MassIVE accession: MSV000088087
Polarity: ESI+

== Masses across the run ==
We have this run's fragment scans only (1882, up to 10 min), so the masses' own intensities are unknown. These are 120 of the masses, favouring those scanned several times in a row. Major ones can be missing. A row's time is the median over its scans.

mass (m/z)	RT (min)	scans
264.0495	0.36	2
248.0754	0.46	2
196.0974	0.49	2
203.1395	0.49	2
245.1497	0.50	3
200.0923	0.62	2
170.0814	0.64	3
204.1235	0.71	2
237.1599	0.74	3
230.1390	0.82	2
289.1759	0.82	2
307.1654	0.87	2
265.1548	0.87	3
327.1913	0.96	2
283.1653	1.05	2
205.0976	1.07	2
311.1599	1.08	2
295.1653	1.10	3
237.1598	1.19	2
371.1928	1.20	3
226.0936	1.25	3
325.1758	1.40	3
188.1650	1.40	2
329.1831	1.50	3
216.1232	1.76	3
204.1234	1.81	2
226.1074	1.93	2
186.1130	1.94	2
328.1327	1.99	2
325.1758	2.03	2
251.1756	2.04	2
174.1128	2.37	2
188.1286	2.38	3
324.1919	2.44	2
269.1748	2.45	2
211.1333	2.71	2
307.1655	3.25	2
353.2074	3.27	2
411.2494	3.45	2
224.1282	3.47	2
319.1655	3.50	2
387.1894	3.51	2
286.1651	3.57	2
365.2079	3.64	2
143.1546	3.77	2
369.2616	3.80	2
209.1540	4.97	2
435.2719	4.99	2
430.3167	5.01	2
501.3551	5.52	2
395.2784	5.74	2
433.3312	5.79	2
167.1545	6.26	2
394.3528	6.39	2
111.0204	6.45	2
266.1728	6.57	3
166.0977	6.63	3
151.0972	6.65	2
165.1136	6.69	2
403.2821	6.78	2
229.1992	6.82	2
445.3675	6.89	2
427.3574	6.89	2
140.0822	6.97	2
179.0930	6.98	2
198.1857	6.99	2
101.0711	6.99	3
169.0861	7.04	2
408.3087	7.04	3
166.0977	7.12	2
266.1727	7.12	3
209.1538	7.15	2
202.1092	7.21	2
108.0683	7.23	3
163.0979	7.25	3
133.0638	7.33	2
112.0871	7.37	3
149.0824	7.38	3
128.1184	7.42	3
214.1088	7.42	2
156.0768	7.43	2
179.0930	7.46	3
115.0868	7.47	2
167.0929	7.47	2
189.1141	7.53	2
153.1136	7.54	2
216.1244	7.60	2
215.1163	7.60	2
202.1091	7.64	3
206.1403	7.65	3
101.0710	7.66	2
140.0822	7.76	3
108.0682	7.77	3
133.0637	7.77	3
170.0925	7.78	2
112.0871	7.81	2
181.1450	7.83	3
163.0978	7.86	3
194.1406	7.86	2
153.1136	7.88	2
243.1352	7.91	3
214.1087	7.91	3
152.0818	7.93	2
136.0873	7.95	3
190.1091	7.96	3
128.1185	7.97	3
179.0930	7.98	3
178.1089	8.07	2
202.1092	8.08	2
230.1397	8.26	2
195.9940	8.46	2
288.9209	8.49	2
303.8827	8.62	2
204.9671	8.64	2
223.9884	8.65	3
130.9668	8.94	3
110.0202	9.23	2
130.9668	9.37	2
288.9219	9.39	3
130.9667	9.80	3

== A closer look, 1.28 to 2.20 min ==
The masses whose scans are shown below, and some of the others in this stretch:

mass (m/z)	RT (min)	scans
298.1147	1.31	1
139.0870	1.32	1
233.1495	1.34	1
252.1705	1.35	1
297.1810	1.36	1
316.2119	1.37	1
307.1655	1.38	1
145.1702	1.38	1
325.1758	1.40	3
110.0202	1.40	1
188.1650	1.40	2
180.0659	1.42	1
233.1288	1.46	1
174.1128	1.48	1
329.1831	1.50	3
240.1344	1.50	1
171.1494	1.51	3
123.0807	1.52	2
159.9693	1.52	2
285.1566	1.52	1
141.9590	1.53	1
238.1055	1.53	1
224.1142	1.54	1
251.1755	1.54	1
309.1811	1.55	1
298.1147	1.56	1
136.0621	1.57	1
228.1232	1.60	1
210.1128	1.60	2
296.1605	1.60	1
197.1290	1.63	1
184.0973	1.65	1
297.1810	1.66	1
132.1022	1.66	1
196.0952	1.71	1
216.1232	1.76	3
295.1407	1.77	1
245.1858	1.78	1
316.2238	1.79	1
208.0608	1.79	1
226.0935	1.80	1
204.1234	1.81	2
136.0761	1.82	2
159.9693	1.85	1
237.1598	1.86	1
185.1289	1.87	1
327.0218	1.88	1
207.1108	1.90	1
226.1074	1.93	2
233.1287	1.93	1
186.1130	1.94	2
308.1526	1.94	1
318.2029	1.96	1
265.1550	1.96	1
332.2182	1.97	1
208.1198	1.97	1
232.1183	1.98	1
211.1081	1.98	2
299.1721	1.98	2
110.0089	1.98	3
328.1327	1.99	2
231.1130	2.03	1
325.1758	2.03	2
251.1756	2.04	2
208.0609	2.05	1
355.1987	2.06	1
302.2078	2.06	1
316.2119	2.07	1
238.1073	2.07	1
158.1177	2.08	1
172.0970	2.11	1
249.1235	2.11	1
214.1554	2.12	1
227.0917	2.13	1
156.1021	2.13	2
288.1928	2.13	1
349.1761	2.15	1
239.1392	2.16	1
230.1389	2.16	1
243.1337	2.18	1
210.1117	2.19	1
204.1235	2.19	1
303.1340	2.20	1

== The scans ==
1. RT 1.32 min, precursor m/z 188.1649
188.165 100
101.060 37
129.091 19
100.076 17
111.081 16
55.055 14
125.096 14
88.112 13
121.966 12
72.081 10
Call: Composition C10H22NO2+; not identified further. (p = 0.99)

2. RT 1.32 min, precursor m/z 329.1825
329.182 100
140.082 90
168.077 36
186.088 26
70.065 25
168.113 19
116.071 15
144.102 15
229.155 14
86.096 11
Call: Best ion formula, uncertain: C14H25N4O5+. (p = 0.77)

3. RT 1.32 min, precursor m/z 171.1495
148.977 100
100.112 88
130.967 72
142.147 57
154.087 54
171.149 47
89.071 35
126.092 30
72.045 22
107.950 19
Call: Best ion formula, uncertain: C9H19N2O+.

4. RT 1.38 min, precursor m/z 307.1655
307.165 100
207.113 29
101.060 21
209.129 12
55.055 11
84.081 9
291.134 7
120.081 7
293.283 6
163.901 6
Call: Ion C16H23N2O4+, likely [M+H]+ of C16H22N2O4; structure open. (p = 0.78)

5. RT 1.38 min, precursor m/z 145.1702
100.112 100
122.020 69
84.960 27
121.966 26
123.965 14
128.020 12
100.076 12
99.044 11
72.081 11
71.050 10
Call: Ion C8H21N2+, likely [M+H]+ of C8H20N2; structure open. Much of the strong signal is not assigned to this ion.

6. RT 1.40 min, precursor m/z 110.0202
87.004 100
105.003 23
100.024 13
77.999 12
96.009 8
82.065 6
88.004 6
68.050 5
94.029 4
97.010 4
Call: Reads as inorganic or metal-containing ion. (p = 0.91)

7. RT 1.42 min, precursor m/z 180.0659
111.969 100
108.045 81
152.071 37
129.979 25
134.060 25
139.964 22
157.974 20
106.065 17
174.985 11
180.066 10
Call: Composition C9H10NO3+; not identified further. Much of the strong signal is not assigned to this ion.

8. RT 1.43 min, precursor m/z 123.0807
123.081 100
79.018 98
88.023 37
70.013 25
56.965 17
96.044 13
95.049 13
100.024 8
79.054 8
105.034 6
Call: Ion C8H11O+, likely [M+H]+ of C8H10O; structure open. (p = 0.96)

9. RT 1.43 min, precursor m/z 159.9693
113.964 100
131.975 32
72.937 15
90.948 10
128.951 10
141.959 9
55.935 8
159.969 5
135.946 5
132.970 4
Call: Reads as inorganic or metal-containing ion. (p = 0.80)

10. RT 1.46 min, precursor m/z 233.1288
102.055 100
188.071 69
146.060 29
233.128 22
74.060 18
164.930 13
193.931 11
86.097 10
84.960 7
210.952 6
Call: Tentatively 2-(dimethylamino)-3-(1H-indol-3-yl)propanoic acid, CN(C)C(Cc1c[nH]c2ccccc12)C(=O)O (C13H16N2O2, [M+H]+). (p = 0.68). Class: Indoles and derivatives.
Ranked candidates for C13H16N2O2 [M+H]+:
  2-(dimethylamino)-3-(1H-indol-3-yl)propanoic acid, CN(C)C(Cc1c[nH]c2ccccc12)C(=O)O: 0.68
  none of these: 0.32

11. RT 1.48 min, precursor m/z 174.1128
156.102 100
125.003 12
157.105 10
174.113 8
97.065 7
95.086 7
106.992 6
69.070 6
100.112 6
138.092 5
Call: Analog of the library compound (CCNCCCCCC(=O)O); mass difference +13.9793, +O -H2. Formula C8H15NO3, [M+H]+. The formula is firmer than the structure.

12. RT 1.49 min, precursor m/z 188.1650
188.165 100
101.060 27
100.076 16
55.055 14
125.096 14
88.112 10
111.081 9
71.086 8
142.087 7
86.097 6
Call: Ion C10H22NO2+, likely [M+H]+ of C10H21NO2; structure open. (p = 0.90)

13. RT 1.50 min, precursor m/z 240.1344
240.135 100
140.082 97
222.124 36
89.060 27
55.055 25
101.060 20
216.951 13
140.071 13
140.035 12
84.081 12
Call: Ion C11H18N3O3+, likely [M+H]+ of C11H17N3O3; structure open. (p = 0.83)

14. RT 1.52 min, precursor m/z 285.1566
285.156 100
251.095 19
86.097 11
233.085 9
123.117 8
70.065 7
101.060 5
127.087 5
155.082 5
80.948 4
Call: Best ion formula, uncertain: C12H21N4O4+. This scan alone may not settle the call. (p = 0.82)

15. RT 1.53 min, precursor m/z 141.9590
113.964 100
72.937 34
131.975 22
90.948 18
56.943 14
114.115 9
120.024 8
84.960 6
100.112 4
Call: Reads as inorganic or metal-containing ion. (p = 0.80)

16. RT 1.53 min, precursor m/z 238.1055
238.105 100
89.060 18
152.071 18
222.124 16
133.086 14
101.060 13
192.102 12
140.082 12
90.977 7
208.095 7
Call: Composition C10H17NNaO4+; not identified further. This ion alone may not settle the call.

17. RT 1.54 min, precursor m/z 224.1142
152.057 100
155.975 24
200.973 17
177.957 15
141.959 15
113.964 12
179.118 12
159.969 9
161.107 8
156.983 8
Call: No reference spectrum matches. No formula scored well. Fragments with one fitting formula: 161.107 C10H13N2+.

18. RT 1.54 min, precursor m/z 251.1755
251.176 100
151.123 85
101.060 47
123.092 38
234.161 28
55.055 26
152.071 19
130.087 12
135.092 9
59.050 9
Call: Composition C14H23N2O2+; not identified further. (p = 0.99)

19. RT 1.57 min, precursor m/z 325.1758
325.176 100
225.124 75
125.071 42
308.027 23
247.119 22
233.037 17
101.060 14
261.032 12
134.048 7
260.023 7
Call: Ion C16H25N2O5+, likely [M+H]+ of C16H24N2O5; structure open. This scan alone may not settle the call. (p = 0.74).
Ranked candidates for C16H24N2O5 [M+H]+:
  COc1ccccc1OCC(O)CN1CCN(CC(=O)O)CC1: 0.33
  none of these: 0.67

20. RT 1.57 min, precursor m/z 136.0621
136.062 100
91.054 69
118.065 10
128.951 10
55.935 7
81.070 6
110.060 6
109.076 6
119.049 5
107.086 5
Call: Best ion formula, uncertain: C5H6N5+.

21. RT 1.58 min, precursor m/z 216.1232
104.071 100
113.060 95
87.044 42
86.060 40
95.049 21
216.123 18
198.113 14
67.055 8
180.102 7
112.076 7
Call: Composition C10H18NO4+; not identified further. (p = 1.00).
Ranked candidates:
  Fuscoatramide, CC(=CC(=O)NCCCC(=O)O)CCO as [M+H]+: 0.08
  Hopantenic acid, CC(C)(CO)C(O)C(=O)NCCCC(=O)O as [M+H-H2O]+: 0.06
  none of these: 0.86

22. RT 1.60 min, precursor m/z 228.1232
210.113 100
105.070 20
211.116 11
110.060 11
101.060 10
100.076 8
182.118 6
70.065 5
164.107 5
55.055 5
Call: Ion C11H18NO4+, likely [M+H]+ of C11H17NO4; structure open. (p = 0.94)

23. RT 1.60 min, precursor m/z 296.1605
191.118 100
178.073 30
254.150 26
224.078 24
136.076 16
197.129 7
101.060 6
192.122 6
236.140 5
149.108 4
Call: Best ion formula, uncertain: C14H22N3O4+. (p = 0.59) Class: Carboxylic acids and derivatives.

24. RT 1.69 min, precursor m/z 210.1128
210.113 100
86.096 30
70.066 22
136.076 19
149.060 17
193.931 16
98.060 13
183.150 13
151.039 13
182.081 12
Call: Composition C11H16NO3+; not identified further. (p = 0.97)

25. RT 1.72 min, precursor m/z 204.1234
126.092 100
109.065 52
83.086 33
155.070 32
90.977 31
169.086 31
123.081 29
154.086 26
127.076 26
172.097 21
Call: Composition C9H18NO4+; not identified further. (p = 0.99)

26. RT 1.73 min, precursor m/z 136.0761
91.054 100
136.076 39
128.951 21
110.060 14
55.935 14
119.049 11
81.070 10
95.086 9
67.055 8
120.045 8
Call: Composition C8H10NO+; not identified further. (p = 1.00)

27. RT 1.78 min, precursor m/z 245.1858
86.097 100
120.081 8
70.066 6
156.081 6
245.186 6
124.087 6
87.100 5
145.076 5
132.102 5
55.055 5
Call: Ion C12H25N2O3+, likely [M+H]+ of C12H24N2O3; structure open. (p = 0.91). Class: Carboxylic acids and derivatives.
Ranked candidates for C12H24N2O3 [M+H]+:
  Leucylleucine, CC(C)CC(N)C(=O)NC(CC(C)C)C(=O)O: 0.39
  H-Leu-Ile-OH, CCC(C)C(NC(=O)C(N)CC(C)C)C(=O)O: 0.10
  none of these: 0.51

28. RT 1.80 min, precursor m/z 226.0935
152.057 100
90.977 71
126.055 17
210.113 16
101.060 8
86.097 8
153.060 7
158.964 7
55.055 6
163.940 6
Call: Tentatively Acyclovir, Nc1nc(O)c2ncn(COCCO)c2n1 (C8H11N5O3, [M+H]+). (p = 0.65). Class: Imidazopyrimidines.
Ranked candidates for C8H11N5O3 [M+H]+:
  Acyclovir, Nc1nc(O)c2ncn(COCCO)c2n1: 0.65
  2-amino-7-(2-hydroxyethoxymethyl)-1H-purin-6-one, Nc1nc2ncn(COCCO)c2c(=O)[nH]1: 0.10
  2-amino-1-(2-hydroxyethoxymethyl)-7H-purin-6-one, Nc1nc2nc[nH]c2c(=O)n1COCCO: 0.03
  none of these: 0.22

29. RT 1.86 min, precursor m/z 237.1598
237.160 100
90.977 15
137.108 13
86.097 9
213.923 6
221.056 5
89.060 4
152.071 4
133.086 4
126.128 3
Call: Best ion formula, uncertain: C13H21N2O2+.

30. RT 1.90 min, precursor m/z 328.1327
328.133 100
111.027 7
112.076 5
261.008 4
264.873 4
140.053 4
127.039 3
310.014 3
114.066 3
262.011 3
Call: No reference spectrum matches. No formula scored well. Fragments with one fitting formula: 127.039 C6H7O3+, 114.066 C4H8N3O+, 112.076 C6H10NO+.

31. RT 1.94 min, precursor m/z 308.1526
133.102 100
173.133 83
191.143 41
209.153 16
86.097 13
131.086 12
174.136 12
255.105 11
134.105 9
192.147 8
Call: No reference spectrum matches. No formula scored well. Fragments with one fitting formula: 173.133 C13H17+, 133.102 C10H13+, 131.086 C10H11+, 86.097 C5H12N+.

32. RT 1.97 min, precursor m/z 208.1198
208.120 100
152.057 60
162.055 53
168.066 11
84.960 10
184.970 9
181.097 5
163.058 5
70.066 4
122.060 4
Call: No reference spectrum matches. No formula scored well. Mass differences fit C4H8 to 152.057. Fragments with one fitting formula: 70.066 C4H8N+.

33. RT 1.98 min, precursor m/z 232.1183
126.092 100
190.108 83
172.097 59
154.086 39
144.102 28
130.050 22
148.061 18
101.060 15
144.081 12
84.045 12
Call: Ion C10H18NO5+, likely [M+H]+ of C10H17NO5; structure open. (p = 0.96) Class: Carboxylic acids and derivatives.

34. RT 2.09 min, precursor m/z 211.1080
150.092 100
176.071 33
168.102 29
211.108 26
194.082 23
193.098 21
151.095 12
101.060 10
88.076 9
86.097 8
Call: Ion C10H15N2O3+, likely [M+H]+ of C10H14N2O3; structure open. (p = 0.95).
Ranked candidates for C10H14N2O3 [M+H]+:
  NC(=O)c1ccn(CCCCC(=O)O)c1 (in silico): 0.10
  none of these: 0.90

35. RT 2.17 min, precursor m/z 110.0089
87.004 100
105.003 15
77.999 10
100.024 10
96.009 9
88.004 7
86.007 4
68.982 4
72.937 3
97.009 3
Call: Reads as magnesium adduct ion (MgC3H4NO2+). (p = 0.94)

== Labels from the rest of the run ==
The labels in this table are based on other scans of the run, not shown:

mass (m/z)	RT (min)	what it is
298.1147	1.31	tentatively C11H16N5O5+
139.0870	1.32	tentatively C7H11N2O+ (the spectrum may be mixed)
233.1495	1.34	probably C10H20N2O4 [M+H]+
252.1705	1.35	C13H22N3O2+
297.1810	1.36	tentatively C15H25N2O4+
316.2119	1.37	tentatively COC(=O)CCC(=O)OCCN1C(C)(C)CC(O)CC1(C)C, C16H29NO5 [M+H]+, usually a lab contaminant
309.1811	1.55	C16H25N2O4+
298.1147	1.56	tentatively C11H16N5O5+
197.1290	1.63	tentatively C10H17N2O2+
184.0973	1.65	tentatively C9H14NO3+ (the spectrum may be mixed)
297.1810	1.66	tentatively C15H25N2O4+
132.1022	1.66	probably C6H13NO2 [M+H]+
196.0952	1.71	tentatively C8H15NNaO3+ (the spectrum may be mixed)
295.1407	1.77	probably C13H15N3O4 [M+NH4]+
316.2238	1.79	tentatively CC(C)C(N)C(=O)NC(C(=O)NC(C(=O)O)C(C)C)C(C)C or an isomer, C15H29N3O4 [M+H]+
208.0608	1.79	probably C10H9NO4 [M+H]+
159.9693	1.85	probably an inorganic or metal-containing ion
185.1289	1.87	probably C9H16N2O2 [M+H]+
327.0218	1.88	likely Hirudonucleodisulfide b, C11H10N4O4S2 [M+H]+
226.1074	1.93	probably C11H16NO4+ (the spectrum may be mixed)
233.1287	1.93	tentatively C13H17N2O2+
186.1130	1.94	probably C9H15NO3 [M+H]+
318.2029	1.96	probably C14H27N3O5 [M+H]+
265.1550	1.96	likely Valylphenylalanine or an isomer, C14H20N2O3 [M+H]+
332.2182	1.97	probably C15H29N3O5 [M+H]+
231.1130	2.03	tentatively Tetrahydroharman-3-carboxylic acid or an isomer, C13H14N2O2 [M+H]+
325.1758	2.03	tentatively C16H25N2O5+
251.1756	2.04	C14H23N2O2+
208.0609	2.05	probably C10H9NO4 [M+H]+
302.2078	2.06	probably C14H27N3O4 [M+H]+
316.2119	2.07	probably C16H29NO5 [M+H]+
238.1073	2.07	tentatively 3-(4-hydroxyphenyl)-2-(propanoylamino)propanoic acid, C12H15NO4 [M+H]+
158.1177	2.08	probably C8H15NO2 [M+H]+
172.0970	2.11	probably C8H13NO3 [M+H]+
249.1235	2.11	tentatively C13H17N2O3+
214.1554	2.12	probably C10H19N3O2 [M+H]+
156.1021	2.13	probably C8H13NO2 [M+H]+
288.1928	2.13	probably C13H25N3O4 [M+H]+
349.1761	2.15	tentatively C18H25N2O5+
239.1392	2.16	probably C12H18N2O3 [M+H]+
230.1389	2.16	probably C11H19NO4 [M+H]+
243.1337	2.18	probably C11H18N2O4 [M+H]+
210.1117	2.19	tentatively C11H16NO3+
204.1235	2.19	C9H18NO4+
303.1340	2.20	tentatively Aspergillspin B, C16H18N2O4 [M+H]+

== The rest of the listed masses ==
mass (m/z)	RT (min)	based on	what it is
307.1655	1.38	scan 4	probably C16H22N2O4 [M+H]+
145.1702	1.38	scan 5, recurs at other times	probably C8H20N2 [M+H]+ (the spectrum may be mixed) (perhaps background, or a peak's tail)
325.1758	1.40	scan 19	probably C16H24N2O5 [M+H]+
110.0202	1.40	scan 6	probably an inorganic or metal-containing ion
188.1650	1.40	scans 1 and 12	probably C10H21NO2 [M+H]+
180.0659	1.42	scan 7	probably C9H10NO3+ (the spectrum may be mixed)
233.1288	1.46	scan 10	tentatively 2-(dimethylamino)-3-(1H-indol-3-yl)propanoic acid, C13H16N2O2 [M+H]+
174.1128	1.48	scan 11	probably C8H15NO3 [M+H]+
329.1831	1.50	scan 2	tentatively C14H25N4O5+
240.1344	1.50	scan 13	probably C11H17N3O3 [M+H]+
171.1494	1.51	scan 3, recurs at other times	tentatively C9H19N2O+ (perhaps background, or a peak's tail)
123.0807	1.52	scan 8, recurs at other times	probably C8H10O [M+H]+ (perhaps background, or a peak's tail)
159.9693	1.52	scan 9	probably an inorganic or metal-containing ion
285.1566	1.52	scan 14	tentatively C12H21N4O4+
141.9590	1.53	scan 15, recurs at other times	probably an inorganic or metal-containing ion (perhaps background, or a peak's tail)
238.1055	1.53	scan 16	probably C10H17NNaO4+
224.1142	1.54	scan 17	not assigned
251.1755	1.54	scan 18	C14H23N2O2+
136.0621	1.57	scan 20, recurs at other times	tentatively C5H6N5+ (perhaps background, or a peak's tail)
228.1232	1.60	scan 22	probably C11H17NO4 [M+H]+
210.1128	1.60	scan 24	C11H16NO3+
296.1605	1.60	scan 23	tentatively C14H22N3O4+
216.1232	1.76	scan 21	C10H18NO4+
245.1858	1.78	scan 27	probably C12H24N2O3 [M+H]+
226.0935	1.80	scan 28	tentatively Acyclovir, C8H11N5O3 [M+H]+
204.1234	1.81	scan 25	C9H18NO4+
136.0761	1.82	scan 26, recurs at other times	C8H10NO+ (perhaps background, or a peak's tail)
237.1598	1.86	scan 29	tentatively C13H21N2O2+
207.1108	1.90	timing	probably [M+Na]+ of the molecule that gives 185.1289 (C9H16N2O2)
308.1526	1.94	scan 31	not assigned
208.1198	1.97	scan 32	not assigned
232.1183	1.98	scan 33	probably C10H17NO5 [M+H]+
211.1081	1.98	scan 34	probably C10H14N2O3 [M+H]+
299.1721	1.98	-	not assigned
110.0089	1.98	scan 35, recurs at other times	probably a magnesium adduct ion (perhaps background, or a peak's tail)
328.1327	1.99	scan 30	not assigned
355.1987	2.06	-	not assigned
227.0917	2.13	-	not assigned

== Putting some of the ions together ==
- At 1.87 min, 2 masses probably come from one molecule, C9H16N2O2: 185.1289 [M+H]+ and 207.1108 [M+Na]+.